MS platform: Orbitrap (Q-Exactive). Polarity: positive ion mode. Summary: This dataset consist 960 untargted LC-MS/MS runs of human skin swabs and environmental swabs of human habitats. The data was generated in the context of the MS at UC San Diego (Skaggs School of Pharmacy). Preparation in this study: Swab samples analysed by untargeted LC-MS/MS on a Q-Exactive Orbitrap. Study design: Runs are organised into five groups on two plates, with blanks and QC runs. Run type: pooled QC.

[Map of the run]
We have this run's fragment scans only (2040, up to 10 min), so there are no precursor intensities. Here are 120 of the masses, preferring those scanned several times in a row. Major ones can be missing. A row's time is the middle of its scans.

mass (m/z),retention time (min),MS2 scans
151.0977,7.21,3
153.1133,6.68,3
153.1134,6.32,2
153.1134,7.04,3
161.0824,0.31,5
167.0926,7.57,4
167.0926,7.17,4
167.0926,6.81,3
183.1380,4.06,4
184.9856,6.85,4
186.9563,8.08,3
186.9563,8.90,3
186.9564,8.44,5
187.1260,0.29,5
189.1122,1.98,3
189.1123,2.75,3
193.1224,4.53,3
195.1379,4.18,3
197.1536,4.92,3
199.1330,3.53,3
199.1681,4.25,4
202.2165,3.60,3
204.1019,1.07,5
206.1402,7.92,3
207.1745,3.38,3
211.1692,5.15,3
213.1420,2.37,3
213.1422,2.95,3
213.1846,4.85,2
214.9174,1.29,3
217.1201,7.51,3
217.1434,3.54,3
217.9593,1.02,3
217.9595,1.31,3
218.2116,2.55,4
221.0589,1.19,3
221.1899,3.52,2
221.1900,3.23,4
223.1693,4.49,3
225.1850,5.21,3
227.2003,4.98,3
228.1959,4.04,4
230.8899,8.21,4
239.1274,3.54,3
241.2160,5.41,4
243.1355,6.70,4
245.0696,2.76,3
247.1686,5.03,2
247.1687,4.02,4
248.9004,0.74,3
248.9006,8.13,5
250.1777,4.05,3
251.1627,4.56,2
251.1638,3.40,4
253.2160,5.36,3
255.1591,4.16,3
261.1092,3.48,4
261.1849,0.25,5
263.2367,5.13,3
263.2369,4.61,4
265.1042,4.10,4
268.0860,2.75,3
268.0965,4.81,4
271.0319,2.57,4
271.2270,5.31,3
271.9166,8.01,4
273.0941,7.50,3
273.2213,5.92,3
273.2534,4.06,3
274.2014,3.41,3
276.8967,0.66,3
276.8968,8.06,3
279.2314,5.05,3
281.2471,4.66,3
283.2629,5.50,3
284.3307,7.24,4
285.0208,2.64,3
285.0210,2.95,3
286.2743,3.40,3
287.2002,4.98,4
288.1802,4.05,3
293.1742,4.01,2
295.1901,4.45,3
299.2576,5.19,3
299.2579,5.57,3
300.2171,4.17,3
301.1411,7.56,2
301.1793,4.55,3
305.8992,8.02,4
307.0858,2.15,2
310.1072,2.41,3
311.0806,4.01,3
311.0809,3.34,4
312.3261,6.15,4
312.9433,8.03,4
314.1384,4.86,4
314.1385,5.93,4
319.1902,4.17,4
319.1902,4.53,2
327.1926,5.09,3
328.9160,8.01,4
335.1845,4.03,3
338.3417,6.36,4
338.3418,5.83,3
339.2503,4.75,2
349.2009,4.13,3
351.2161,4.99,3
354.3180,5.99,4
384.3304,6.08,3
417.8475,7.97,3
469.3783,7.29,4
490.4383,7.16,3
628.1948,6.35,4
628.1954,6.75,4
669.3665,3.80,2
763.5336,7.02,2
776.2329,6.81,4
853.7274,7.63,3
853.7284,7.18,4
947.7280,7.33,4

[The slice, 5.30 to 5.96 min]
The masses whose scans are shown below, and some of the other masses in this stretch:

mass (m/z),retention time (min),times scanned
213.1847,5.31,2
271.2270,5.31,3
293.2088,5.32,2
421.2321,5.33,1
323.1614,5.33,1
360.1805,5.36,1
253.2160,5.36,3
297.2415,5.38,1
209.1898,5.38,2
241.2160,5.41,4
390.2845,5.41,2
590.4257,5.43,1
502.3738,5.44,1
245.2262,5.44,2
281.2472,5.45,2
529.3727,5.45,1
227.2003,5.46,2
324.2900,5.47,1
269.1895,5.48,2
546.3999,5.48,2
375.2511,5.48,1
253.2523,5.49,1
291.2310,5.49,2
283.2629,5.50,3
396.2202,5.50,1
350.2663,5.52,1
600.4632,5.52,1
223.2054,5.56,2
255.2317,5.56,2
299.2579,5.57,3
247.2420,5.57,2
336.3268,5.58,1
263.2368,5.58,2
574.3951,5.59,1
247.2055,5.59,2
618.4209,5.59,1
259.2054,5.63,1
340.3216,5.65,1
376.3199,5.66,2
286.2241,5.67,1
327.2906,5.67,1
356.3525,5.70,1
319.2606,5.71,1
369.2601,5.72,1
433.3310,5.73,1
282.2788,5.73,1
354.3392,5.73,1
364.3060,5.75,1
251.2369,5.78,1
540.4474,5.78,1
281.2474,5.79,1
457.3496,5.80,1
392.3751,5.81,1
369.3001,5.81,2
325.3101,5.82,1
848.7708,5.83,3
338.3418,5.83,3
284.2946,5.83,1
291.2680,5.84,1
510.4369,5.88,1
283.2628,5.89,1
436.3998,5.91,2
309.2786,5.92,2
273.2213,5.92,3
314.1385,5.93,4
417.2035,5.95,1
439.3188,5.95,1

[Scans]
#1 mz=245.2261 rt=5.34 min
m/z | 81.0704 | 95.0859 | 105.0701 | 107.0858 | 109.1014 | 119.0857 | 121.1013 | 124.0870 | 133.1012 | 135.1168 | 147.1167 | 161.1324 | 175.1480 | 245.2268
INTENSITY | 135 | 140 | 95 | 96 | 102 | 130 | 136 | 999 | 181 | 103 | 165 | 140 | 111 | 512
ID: The ion is C18H29+.
Assigned peaks: 245.2268 = C18H29+ precursor; 175.1480 = C13H19+ loss of C5H10; 161.1324 = C12H17+ loss of C6H12; 147.1167 = C11H15+ loss of C7H14; 135.1168 = C10H15+ loss of C8H14; 133.1012 = C10H13+ loss of C8H16; 119.0857 = C9H11+ loss of C9H18; 109.1014 = C8H13+ loss of C10H16; 107.0858 = C8H11+ loss of C10H18; 105.0701 = C8H9+ loss of C10H20; 95.0859 = C7H11+ loss of C11H18; 81.0704 = C6H9+ loss of C12H20
Ranked candidates for C18H30O [M+H-H2O]+: octadeca-7,9,12,15-tetraen-6-ol, CCC=CCC=CCC=CC=CC(O)CCCCC 0.05; not listed 0.95

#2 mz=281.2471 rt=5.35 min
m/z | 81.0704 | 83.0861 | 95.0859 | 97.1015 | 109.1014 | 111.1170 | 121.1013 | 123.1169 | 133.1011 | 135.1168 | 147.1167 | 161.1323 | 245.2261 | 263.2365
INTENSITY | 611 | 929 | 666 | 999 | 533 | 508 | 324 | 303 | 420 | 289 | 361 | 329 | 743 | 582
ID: The ion is C18H33O2+. Likely class: Fatty Acyls.
Assigned peaks: 263.2365 = C18H31O+ loss of H2O; 245.2261 = C18H29+ loss of 2 H2O; 147.1167 = C11H15+; 135.1168 = C10H15+ loss of C8H18O2; 133.1011 = C10H13+; 123.1169 = C9H15+ loss of C9H18O2; 111.1170 = C8H15+ loss of C10H18O2; 109.1014 = C8H13+ loss of C10H20O2; 97.1015 = C7H13+ loss of C11H20O2; 95.0859 = C7H11+ loss of C11H22O2; 83.0861 = C6H11+ loss of C12H22O2; 81.0704 = C6H9+

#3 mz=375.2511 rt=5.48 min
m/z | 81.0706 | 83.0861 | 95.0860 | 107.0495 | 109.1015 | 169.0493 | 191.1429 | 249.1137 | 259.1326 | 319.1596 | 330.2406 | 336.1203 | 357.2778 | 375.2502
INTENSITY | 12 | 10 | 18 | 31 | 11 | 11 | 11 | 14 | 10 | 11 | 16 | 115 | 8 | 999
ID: The ion is C21H36NaO4+. Another ion of the same compound would help confirm this.

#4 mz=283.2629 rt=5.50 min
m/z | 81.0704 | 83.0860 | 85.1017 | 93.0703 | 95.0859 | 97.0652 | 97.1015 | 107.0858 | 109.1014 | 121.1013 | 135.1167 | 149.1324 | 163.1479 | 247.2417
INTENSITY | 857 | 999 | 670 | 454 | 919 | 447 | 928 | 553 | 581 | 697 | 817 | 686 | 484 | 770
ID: The ion is C18H35O2+. Likely class: Fatty Acyls.
Assigned peaks: 247.2417 = C18H31+ loss of 2 H2O; 149.1324 = C11H17+; 135.1167 = C10H15+; 109.1014 = C8H13+ loss of C10H22O2; 107.0858 = C8H11+; 97.1015 = C7H13+ loss of C11H22O2; 97.0652 = C6H9O+ loss of C12H26O; 95.0859 = C7H11+ loss of C11H24O2; 93.0703 = C7H9+; 85.1017 = C6H13+ loss of C12H22O2; 83.0860 = C6H11+; 81.0704 = C6H9+

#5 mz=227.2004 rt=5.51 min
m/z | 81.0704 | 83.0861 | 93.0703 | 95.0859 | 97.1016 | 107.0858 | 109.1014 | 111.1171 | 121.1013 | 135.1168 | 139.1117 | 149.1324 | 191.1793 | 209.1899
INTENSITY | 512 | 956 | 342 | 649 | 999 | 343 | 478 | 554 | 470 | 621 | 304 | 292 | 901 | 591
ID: C14H27O2+; most likely C14H26O2 as [M+H]+. No structure assigned.
Assigned peaks: 209.1899 = C14H25O+ loss of H2O; 191.1793 = C14H23+ loss of 2 H2O; 149.1324 = C11H17+; 139.1117 = C9H15O+ loss of C5H12O; 111.1171 = C8H15+ loss of C6H12O2; 109.1014 = C8H13+ loss of C6H14O2; 107.0858 = C8H11+; 97.1016 = C7H13+ loss of C7H14O2; 95.0859 = C7H11+ loss of C7H16O2; 93.0703 = C7H9+; 83.0861 = C6H11+ loss of C8H16O2; 81.0704 = C6H9+ loss of C8H18O2
Ranked candidates: delta-Tetradecalactone, CCCCCCCCCC1CCCC(=O)O1 as [M+H]+ 0.25; gamma-Tetradecalactone, CCCCCCCCCCC1CCC(=O)O1 as [M+H]+ 0.07; hydroxytetradecanoate, CCCCCCCCCCCC(O)CC(=O)O as [M+H-H2O]+ 0.06; not listed 0.62

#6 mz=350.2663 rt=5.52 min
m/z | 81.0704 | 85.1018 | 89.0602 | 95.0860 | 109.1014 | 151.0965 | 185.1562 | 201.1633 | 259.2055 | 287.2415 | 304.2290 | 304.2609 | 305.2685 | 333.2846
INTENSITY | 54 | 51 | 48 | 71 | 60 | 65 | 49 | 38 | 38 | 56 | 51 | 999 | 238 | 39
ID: Mass differences fit CH2O2 to 304.2609. Small ions: 109.1014 C8H13+, 95.0860 C7H11+, 85.1018 C6H13+, 81.0704 C6H9+. No formula scored well. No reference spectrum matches.

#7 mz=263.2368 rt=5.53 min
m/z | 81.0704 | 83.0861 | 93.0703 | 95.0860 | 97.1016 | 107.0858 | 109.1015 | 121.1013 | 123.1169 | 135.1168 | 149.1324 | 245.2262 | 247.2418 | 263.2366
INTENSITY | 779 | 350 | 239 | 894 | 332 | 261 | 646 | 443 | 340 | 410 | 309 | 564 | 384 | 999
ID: The ion is C18H31O+. Likely class: Fatty Acyls.
Assigned peaks: 263.2366 = C18H31O+ precursor; 245.2262 = C18H29+ loss of H2O; 149.1324 = C11H17+ loss of C7H14O; 135.1168 = C10H15+ loss of C8H16O; 123.1169 = C9H15+ loss of C9H16O; 109.1015 = C8H13+ loss of C10H18O; 107.0858 = C8H11+ loss of C10H20O; 97.1016 = C7H13+ loss of C11H18O; 95.0860 = C7H11+ loss of C11H20O; 93.0703 = C7H9+ loss of C11H22O; 83.0861 = C6H11+ loss of C12H20O; 81.0704 = C6H9+ loss of C12H22O

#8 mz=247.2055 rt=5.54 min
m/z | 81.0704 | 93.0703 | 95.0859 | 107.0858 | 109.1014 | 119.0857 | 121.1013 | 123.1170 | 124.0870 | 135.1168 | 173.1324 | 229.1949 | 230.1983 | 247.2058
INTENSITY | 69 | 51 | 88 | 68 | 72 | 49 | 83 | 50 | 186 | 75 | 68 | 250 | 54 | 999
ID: The ion is C17H27O+.
Assigned peaks: 247.2058 = C17H27O+ precursor; 229.1949 = C17H25+ loss of H2O; 173.1324 = C13H17+ loss of C4H10O; 135.1168 = C10H15+ loss of C7H12O; 123.1170 = C9H15+ loss of C8H12O; 119.0857 = C9H11+ loss of C8H16O; 109.1014 = C8H13+ loss of C9H14O; 107.0858 = C8H11+ loss of C9H16O; 95.0859 = C7H11+ loss of C10H16O; 93.0703 = C7H9+ loss of C10H18O; 81.0704 = C6H9+ loss of C11H18O
Ranked candidates for C17H26O [M+H]+: CC(=O)CC1(C)C2CC3(CC=C2C)C(C)CCC13 0.13; CCC=CCC=CCC=CCC=CCCC(C)=O (in silico) 0.03; not listed 0.84

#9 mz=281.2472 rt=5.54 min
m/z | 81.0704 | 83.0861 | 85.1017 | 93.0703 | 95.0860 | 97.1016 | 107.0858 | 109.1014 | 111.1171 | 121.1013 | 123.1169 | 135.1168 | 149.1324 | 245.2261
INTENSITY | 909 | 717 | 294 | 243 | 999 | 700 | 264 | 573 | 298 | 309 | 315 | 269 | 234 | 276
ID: The ion is C18H33O2+. Likely class: Fatty Acyls.
Assigned peaks: 245.2261 = C18H29+ loss of 2 H2O; 149.1324 = C11H17+ loss of C7H16O2; 135.1168 = C10H15+ loss of C8H18O2; 123.1169 = C9H15+ loss of C9H18O2; 111.1171 = C8H15+ loss of C10H18O2; 109.1014 = C8H13+ loss of C10H20O2; 107.0858 = C8H11+ loss of C10H22O2; 97.1016 = C7H13+ loss of C11H20O2; 95.0860 = C7H11+ loss of C11H22O2; 93.0703 = C7H9+ loss of C11H24O2; 85.1017 = C6H13+ loss of C12H20O2; 83.0861 = C6H11+ loss of C12H22O2; 81.0704 = C6H9+

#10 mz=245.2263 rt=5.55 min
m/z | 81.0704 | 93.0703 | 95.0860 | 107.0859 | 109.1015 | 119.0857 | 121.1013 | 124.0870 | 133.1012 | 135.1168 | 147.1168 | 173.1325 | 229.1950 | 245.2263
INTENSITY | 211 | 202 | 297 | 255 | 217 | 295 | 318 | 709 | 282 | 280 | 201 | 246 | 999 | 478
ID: The ion is C18H29+.
Assigned peaks: 245.2263 = C18H29+ precursor; 229.1950 = C17H25+ loss of CH4; 173.1325 = C13H17+ loss of C5H12; 147.1168 = C11H15+ loss of C7H14; 135.1168 = C10H15+ loss of C8H14; 133.1012 = C10H13+ loss of C8H16; 119.0857 = C9H11+ loss of C9H18; 109.1015 = C8H13+ loss of C10H16; 107.0859 = C8H11+ loss of C10H18; 95.0860 = C7H11+ loss of C11H18; 93.0703 = C7H9+ loss of C11H20; 81.0704 = C6H9+ loss of C12H20
Ranked candidates for C18H30O [M+H-H2O]+: octadeca-7,9,12,15-tetraen-6-ol, CCC=CCC=CCC=CC=CC(O)CCCCC 0.05; not listed 0.95

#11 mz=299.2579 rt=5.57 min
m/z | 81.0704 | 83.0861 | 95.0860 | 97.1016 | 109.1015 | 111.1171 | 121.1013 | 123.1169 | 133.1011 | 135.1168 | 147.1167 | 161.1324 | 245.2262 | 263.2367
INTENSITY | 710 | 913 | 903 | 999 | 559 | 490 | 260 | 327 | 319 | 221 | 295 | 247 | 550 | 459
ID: The ion is C18H35O3+.
Assigned peaks: 263.2367 = C18H31O+ loss of 2 H2O; 245.2262 = C18H29+ loss of 3 H2O; 161.1324 = C12H17+; 147.1167 = C11H15+; 135.1168 = C10H15+; 133.1011 = C10H13+; 123.1169 = C9H15+ loss of C9H20O3; 111.1171 = C8H15+ loss of C10H20O3; 109.1015 = C8H13+ loss of C10H22O3; 97.1016 = C7H13+; 95.0860 = C7H11+; 83.0861 = C6H11+; 81.0704 = C6H9+

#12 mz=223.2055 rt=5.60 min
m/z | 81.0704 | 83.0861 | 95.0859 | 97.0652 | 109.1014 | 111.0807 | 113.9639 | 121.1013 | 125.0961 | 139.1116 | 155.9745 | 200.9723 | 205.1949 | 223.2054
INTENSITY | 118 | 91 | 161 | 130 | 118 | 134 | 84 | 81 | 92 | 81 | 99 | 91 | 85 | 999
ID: The ion is C15H27O+.
Assigned peaks: 223.2054 = C15H27O+ precursor; 205.1949 = C15H25+ loss of H2O; 139.1116 = C9H15O+ loss of C6H12; 125.0961 = C8H13O+ loss of C7H14; 111.0807 = C7H11O+ loss of C8H16; 109.1014 = C8H13+ loss of C7H14O; 97.0652 = C6H9O+ loss of C9H18; 95.0859 = C7H11+ loss of C8H16O; 83.0861 = C6H11+ loss of C9H16O; 81.0704 = C6H9+ loss of C9H18O

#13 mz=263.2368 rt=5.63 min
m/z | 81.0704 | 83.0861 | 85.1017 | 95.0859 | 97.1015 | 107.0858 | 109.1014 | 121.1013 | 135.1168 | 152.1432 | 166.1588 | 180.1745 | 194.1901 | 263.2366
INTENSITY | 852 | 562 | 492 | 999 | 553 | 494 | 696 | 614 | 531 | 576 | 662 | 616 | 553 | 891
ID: The ion is C18H31O+.
Assigned peaks: 263.2366 = C18H31O+ precursor; 135.1168 = C10H15+ loss of C8H16O; 109.1014 = C8H13+ loss of C10H18O; 107.0858 = C8H11+ loss of C10H20O; 97.1015 = C7H13+ loss of C11H18O; 95.0859 = C7H11+ loss of C11H20O; 85.1017 = C6H13+ loss of C12H18O; 83.0861 = C6H11+ loss of C12H20O; 81.0704 = C6H9+ loss of C12H22O

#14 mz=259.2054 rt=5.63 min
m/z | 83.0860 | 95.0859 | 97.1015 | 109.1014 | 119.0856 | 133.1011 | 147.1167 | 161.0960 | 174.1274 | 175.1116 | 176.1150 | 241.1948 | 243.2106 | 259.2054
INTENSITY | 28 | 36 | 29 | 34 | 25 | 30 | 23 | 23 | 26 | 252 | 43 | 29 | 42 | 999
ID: C18H27O+; most likely C18H26O as [M+H]+. No structure assigned.
Assigned peaks: 259.2054 = C18H27O+ precursor; 241.1948 = C18H25+ loss of H2O; 175.1116 = C12H15O+ loss of C6H12; 161.0960 = C11H13O+ loss of C7H14; 147.1167 = C11H15+ loss of C7H12O; 133.1011 = C10H13+ loss of C8H14O; 119.0856 = C9H11+ loss of C9H16O; 109.1014 = C8H13+ loss of C10H14O; 97.1015 = C7H13+ loss of C11H14O; 95.0859 = C7H11+ loss of C11H16O; 83.0860 = C6H11+ loss of C12H16O

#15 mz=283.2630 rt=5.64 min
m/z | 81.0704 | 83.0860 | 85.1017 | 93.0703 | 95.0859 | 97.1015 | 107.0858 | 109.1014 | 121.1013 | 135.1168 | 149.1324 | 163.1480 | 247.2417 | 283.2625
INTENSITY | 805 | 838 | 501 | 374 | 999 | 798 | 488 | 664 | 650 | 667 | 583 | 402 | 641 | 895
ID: The ion is C18H35O2+. Likely class: Fatty Acyls.
Assigned peaks: 283.2625 = C18H35O2+ precursor; 247.2417 = C18H31+ loss of 2 H2O; 149.1324 = C11H17+; 135.1168 = C10H15+; 109.1014 = C8H13+ loss of C10H22O2; 107.0858 = C8H11+; 97.1015 = C7H13+ loss of C11H22O2; 95.0859 = C7H11+ loss of C11H24O2; 93.0703 = C7H9+; 85.1017 = C6H13+ loss of C12H22O2; 83.0860 = C6H11+; 81.0704 = C6H9+

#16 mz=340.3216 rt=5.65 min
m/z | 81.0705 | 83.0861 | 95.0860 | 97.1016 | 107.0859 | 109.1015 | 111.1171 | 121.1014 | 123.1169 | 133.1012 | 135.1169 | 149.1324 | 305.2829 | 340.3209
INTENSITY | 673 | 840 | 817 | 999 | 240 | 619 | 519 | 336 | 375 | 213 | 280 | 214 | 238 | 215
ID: The ion is C21H42NO2+.
Assigned peaks: 340.3209 = C21H42NO2+ precursor; 149.1324 = C11H17+; 135.1169 = C10H15+; 133.1012 = C10H13+; 123.1169 = C9H15+; 111.1171 = C8H15+; 109.1015 = C8H13+; 107.0859 = C8H11+; 97.1016 = C7H13+; 95.0860 = C7H11+; 83.0861 = C6H11+; 81.0705 = C6H9+

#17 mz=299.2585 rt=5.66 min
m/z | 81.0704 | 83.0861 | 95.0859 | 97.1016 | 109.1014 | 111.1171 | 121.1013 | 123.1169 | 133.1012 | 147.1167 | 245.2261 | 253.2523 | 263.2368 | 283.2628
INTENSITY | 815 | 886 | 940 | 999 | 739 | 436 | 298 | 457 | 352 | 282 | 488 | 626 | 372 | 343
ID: The ion is C18H35O3+.
Assigned peaks: 263.2368 = C18H31O+ loss of 2 H2O; 253.2523 = C17H33O+ loss of CH2O2; 245.2261 = C18H29+ loss of 3 H2O; 147.1167 = C11H15+; 133.1012 = C10H13+; 123.1169 = C9H15+ loss of C9H20O3; 111.1171 = C8H15+ loss of C10H20O3; 109.1014 = C8H13+ loss of C10H22O3; 97.1016 = C7H13+; 95.0859 = C7H11+; 83.0861 = C6H11+; 81.0704 = C6H9+

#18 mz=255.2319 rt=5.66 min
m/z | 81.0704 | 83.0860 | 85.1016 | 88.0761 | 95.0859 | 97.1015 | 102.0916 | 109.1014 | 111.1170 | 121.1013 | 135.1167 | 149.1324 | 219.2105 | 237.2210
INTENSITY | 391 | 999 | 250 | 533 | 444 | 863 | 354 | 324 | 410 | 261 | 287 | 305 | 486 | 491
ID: The ion is C16H31O2+.
Assigned peaks: 237.2210 = C16H29O+ loss of H2O; 219.2105 = C16H27+ loss of 2 H2O; 135.1167 = C10H15+; 111.1170 = C8H15+ loss of C8H16O2; 109.1014 = C8H13+ loss of C8H18O2; 97.1015 = C7H13+ loss of C9H18O2; 95.0859 = C7H11+ loss of C9H20O2; 85.1016 = C6H13+ loss of C10H18O2; 83.0860 = C6H11+ loss of C10H20O2; 81.0704 = C6H9+ loss of C10H22O2

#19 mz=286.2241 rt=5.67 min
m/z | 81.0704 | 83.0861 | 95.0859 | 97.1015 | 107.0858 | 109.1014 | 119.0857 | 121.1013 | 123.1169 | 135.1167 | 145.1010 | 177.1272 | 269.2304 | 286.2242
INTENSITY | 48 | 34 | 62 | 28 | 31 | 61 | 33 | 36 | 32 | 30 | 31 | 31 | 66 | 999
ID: Best ion formula, uncertain: C20H29O+. What was isolated is the M+1 isotope of that ion.

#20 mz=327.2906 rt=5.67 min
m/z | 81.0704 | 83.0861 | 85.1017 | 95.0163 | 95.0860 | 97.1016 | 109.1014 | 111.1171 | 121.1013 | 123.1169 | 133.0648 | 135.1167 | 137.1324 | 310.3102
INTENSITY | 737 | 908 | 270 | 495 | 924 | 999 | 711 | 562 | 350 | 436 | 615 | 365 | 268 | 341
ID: The ion is C20H39O3+.
Assigned peaks: 137.1324 = C10H17+ loss of C10H22O3; 135.1167 = C10H15+; 123.1169 = C9H15+; 111.1171 = C8H15+; 109.1014 = C8H13+; 97.1016 = C7H13+; 95.0860 = C7H11+; 85.1017 = C6H13+; 83.0861 = C6H11+; 81.0704 = C6H9+

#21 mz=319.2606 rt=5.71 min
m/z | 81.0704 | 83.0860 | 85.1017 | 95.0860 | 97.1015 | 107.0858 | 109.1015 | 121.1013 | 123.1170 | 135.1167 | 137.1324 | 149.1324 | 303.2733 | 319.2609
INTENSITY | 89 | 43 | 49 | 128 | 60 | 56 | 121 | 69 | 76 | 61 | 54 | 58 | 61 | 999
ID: The ion is C19H36NaO2+.
Assigned peaks: 319.2609 = C19H36NaO2+ precursor; 149.1324 = C11H17+; 137.1324 = C10H17+ loss of C9H19NaO2; 135.1167 = C10H15+; 123.1170 = C9H15+ loss of C10H21NaO2; 109.1015 = C8H13+; 107.0858 = C8H11+; 97.1015 = C7H13+; 95.0860 = C7H11+; 85.1017 = C6H13+; 83.0860 = C6H11+; 81.0704 = C6H9+

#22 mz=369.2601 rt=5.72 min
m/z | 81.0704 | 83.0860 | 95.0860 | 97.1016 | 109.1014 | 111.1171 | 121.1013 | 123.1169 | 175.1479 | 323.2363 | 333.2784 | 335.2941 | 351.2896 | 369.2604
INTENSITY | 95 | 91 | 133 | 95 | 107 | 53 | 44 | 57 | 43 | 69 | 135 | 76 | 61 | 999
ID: Small ions: 123.1169 C9H15+, 111.1171 C8H15+, 109.1014 C8H13+, 97.1016 C7H13+, 95.0860 C7H11+, 83.0860 C6H11+, 81.0704 C6H9+. No formula scored well. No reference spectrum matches.

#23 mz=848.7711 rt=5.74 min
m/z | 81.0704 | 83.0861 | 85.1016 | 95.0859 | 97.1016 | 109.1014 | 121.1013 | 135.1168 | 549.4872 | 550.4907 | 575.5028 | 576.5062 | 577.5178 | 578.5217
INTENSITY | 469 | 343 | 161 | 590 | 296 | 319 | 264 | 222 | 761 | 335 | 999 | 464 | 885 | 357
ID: Level 3: TG 50:2 | C53H98O6 | [M+NH4]+. Only the total of carbons and double bonds is known.
Assigned peaks: 577.5178 = C37H69O4+; 575.5028 = C37H67O4+; 549.4872 = C35H65O4+; 135.1168 = C10H15+; 109.1014 = C8H13+; 97.1016 = C7H13+; 95.0859 = C7H11+; 85.1016 = C6H13+; 83.0861 = C6H11+; 81.0704 = C6H9+

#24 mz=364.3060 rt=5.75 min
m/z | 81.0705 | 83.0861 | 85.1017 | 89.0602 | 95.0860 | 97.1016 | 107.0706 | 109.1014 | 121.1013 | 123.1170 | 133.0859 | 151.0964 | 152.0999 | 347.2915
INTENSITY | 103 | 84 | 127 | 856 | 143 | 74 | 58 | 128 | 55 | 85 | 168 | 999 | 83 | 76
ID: [M+NH4]+ of C19H38O5; a weak lead is 2-[2-(2-dodecoxyethoxy)ethoxy]ethyl formate, CCCCCCCCCCCCOCCOCCOCCOC=O or something close to it.
Assigned peaks: 151.0964 = C6H15O4+; 123.1170 = C9H15+; 109.1014 = C8H13+; 107.0706 = C4H11O3+; 97.1016 = C7H13+; 95.0860 = C7H11+; 85.1017 = C6H13+; 83.0861 = C6H11+; 81.0705 = C6H9+

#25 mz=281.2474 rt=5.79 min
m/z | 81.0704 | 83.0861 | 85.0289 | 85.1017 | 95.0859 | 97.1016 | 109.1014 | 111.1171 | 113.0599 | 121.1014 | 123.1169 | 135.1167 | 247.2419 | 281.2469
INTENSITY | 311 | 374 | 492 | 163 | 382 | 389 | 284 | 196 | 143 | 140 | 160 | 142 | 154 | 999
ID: The ion is C18H33O2+.
Assigned peaks: 281.2469 = C18H33O2+ precursor; 135.1167 = C10H15+ loss of C8H18O2; 123.1169 = C9H15+ loss of C9H18O2; 113.0599 = C6H9O2+ loss of C12H24; 111.1171 = C8H15+ loss of C10H18O2; 109.1014 = C8H13+ loss of C10H20O2; 97.1016 = C7H13+ loss of C11H20O2; 95.0859 = C7H11+ loss of C11H22O2; 85.1017 = C6H13+ loss of C12H20O2; 85.0289 = C4H5O2+ loss of C14H28; 83.0861 = C6H11+ loss of C12H22O2; 81.0704 = C6H9+

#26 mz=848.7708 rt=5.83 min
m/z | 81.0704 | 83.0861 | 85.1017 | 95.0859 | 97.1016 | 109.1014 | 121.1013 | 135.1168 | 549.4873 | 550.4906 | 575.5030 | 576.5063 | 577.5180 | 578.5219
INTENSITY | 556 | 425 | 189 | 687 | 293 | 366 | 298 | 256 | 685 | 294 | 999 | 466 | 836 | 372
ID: Level 3: TG 50:2 | C53H98O6 | [M+NH4]+. Only the total of carbons and double bonds is known.
Assigned peaks: 577.5180 = C37H69O4+; 575.5030 = C37H67O4+; 549.4873 = C35H65O4+; 135.1168 = C10H15+; 109.1014 = C8H13+; 97.1016 = C7H13+; 95.0859 = C7H11+; 85.1017 = C6H13+; 83.0861 = C6H11+; 81.0704 = C6H9+

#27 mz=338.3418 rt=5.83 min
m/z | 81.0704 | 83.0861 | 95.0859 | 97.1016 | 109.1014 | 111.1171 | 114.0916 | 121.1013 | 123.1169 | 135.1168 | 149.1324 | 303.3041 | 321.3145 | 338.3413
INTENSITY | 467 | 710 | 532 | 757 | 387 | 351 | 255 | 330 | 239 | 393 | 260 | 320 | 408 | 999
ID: The ion is C22H44NO+. Likely class: Fatty Acyls.
Assigned peaks: 338.3413 = C22H44NO+ precursor; 321.3145 = C22H41O+ loss of NH3; 303.3041 = C22H39+ loss of H2O + NH3; 149.1324 = C11H17+; 135.1168 = C10H15+; 123.1169 = C9H15+; 114.0916 = C6H12NO+; 111.1171 = C8H15+; 109.1014 = C8H13+; 97.1016 = C7H13+; 95.0859 = C7H11+; 83.0861 = C6H11+; 81.0704 = C6H9+

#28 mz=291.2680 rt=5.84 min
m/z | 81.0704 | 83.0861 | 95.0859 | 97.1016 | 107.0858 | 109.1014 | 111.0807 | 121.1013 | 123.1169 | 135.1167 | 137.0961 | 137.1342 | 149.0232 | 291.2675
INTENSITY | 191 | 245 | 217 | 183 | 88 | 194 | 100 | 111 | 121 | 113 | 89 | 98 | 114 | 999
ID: The ion is C20H35O+.
Assigned peaks: 291.2675 = C20H35O+ precursor; 137.0961 = C9H13O+ loss of C11H22; 135.1167 = C10H15+ loss of C10H20O; 123.1169 = C9H15+ loss of C11H20O; 111.0807 = C7H11O+ loss of C13H24; 109.1014 = C8H13+ loss of C12H22O; 107.0858 = C8H11+ loss of C12H24O; 97.1016 = C7H13+ loss of C13H22O; 95.0859 = C7H11+ loss of C13H24O; 83.0861 = C6H11+; 81.0704 = C6H9+

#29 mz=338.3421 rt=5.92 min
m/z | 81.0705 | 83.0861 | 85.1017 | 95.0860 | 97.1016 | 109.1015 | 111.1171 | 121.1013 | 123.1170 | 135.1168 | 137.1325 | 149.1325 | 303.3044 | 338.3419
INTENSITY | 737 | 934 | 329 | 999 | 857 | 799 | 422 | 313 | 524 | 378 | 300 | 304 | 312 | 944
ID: Level 3: C22H43NO | [M+H]+ | FA 22:1 amide or isomer. Compound class: fatty acid amide.
Assigned peaks: 338.3419 = C22H44NO+ precursor; 303.3044 = C22H39+ loss of H2O + NH3; 149.1325 = C11H17+; 137.1325 = C10H17+; 135.1168 = C10H15+; 123.1170 = C9H15+; 111.1171 = C8H15+; 109.1015 = C8H13+; 97.1016 = C7H13+; 95.0860 = C7H11+; 85.1017 = C6H13+; 83.0861 = C6H11+; 81.0705 = C6H9+

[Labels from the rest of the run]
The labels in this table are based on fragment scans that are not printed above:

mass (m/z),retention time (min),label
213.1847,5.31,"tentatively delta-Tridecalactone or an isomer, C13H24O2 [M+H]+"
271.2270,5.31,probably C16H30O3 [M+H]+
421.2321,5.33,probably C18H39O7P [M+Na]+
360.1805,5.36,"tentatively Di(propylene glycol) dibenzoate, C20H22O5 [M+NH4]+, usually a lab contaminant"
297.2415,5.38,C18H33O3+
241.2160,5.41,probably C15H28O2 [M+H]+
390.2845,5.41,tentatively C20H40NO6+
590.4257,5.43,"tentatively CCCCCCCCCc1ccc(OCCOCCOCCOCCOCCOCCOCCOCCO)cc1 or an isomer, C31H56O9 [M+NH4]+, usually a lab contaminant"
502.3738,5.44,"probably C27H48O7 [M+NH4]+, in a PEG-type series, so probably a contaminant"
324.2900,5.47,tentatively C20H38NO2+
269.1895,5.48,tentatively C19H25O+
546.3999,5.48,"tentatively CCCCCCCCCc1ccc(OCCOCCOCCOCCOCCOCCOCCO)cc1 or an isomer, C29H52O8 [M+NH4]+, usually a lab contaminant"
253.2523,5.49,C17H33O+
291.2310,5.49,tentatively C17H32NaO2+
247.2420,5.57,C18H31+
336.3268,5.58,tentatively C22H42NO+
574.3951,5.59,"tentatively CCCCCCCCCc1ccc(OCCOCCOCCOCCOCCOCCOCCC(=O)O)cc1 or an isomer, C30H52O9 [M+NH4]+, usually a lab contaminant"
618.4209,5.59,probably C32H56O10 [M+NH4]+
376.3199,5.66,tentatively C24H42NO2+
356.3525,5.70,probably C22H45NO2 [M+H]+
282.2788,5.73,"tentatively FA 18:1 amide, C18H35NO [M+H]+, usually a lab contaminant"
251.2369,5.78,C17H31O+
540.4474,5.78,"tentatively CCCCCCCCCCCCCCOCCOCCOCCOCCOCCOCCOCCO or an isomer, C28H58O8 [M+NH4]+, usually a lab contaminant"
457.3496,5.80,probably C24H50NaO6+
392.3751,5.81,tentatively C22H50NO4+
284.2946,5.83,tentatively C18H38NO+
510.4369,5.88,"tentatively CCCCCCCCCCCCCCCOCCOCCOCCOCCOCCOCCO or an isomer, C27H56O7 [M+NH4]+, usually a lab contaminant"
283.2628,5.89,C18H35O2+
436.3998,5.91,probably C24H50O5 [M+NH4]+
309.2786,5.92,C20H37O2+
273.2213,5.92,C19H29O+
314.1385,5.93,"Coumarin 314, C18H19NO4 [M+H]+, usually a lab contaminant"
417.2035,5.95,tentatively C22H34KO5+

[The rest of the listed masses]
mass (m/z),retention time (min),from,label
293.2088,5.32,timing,probably [M+Na]+ of the molecule that gives 271.2270 (C16H30O3)
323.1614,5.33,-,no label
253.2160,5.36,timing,probably [M+H-H2O]+ of the molecule that gives 271.2270 (C16H30O3)
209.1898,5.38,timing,probably [M+H-H2O]+ of the molecule that gives 227.2003 (C14H26O2)
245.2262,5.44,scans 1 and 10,C18H29+
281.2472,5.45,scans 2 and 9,C18H33O2+
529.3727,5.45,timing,"probably [M+H]+ of the molecule that gives 546.3999 (tentatively CCCCCCCCCc1ccc(OCCOCCOCCOCCOCCOCCOCCO)cc1 or an isomer), usually a lab contaminant"
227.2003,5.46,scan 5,probably C14H26O2 [M+H]+
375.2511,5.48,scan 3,probably C21H36NaO4+
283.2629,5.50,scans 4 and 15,C18H35O2+
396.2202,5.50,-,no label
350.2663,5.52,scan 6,no label
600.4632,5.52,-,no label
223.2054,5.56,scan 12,C15H27O+
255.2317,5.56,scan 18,C16H31O2+
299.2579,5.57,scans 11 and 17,C18H35O3+
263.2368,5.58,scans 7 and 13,C18H31O+
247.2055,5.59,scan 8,C17H27O+
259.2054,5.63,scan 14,probably C18H26O [M+H]+
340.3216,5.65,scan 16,C21H42NO2+
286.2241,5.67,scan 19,perhaps an isotope peak of C20H29O+
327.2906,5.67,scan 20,C20H39O3+
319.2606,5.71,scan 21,C19H36NaO2+
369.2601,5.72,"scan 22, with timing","probably [M+Na]+ of the molecule that gives 364.3060 (tentatively 2-[2-(2-dodecoxyethoxy)ethoxy]ethyl formate or an isomer), usually a lab contaminant"
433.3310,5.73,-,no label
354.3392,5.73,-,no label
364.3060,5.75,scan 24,"tentatively 2-[2-(2-dodecoxyethoxy)ethoxy]ethyl formate or an isomer, C19H38O5 [M+NH4]+, usually a lab contaminant"
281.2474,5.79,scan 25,C18H33O2+
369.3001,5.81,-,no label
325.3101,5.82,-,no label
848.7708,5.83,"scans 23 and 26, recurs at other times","TG 50:2, C53H98O6 [M+NH4]+ (perhaps background, or a peak's tail)"
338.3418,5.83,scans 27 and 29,"tentatively FA 22:1 amide or an isomer, C22H43NO [M+H]+, usually a lab contaminant"
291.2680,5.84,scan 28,C20H35O+
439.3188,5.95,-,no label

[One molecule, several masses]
- At 5.31 min, 3 masses probably come from one molecule, C16H30O3: 271.2270 [M+H]+, 293.2088 [M+Na]+ and 253.2160 [M+H-H2O]+.
- At 5.46 min, 2 masses probably come from one molecule, C14H26O2: 227.2003 [M+H]+ and 209.1898 [M+H-H2O]+.
- At 5.48 min, 2 masses probably come from one molecule, tentatively CCCCCCCCCc1ccc(OCCOCCOCCOCCOCCOCCOCCO)cc1 or an isomer (C29H52O8), usually a lab contaminant: 546.3999 [M+NH4]+ and 529.3727 [M+H]+.
- At 5.75 min, 2 masses probably come from one molecule, tentatively 2-[2-(2-dodecoxyethoxy)ethoxy]ethyl formate or an isomer (C19H38O5), usually a lab contaminant: 364.3060 [M+NH4]+ and 369.2601 [M+Na]+.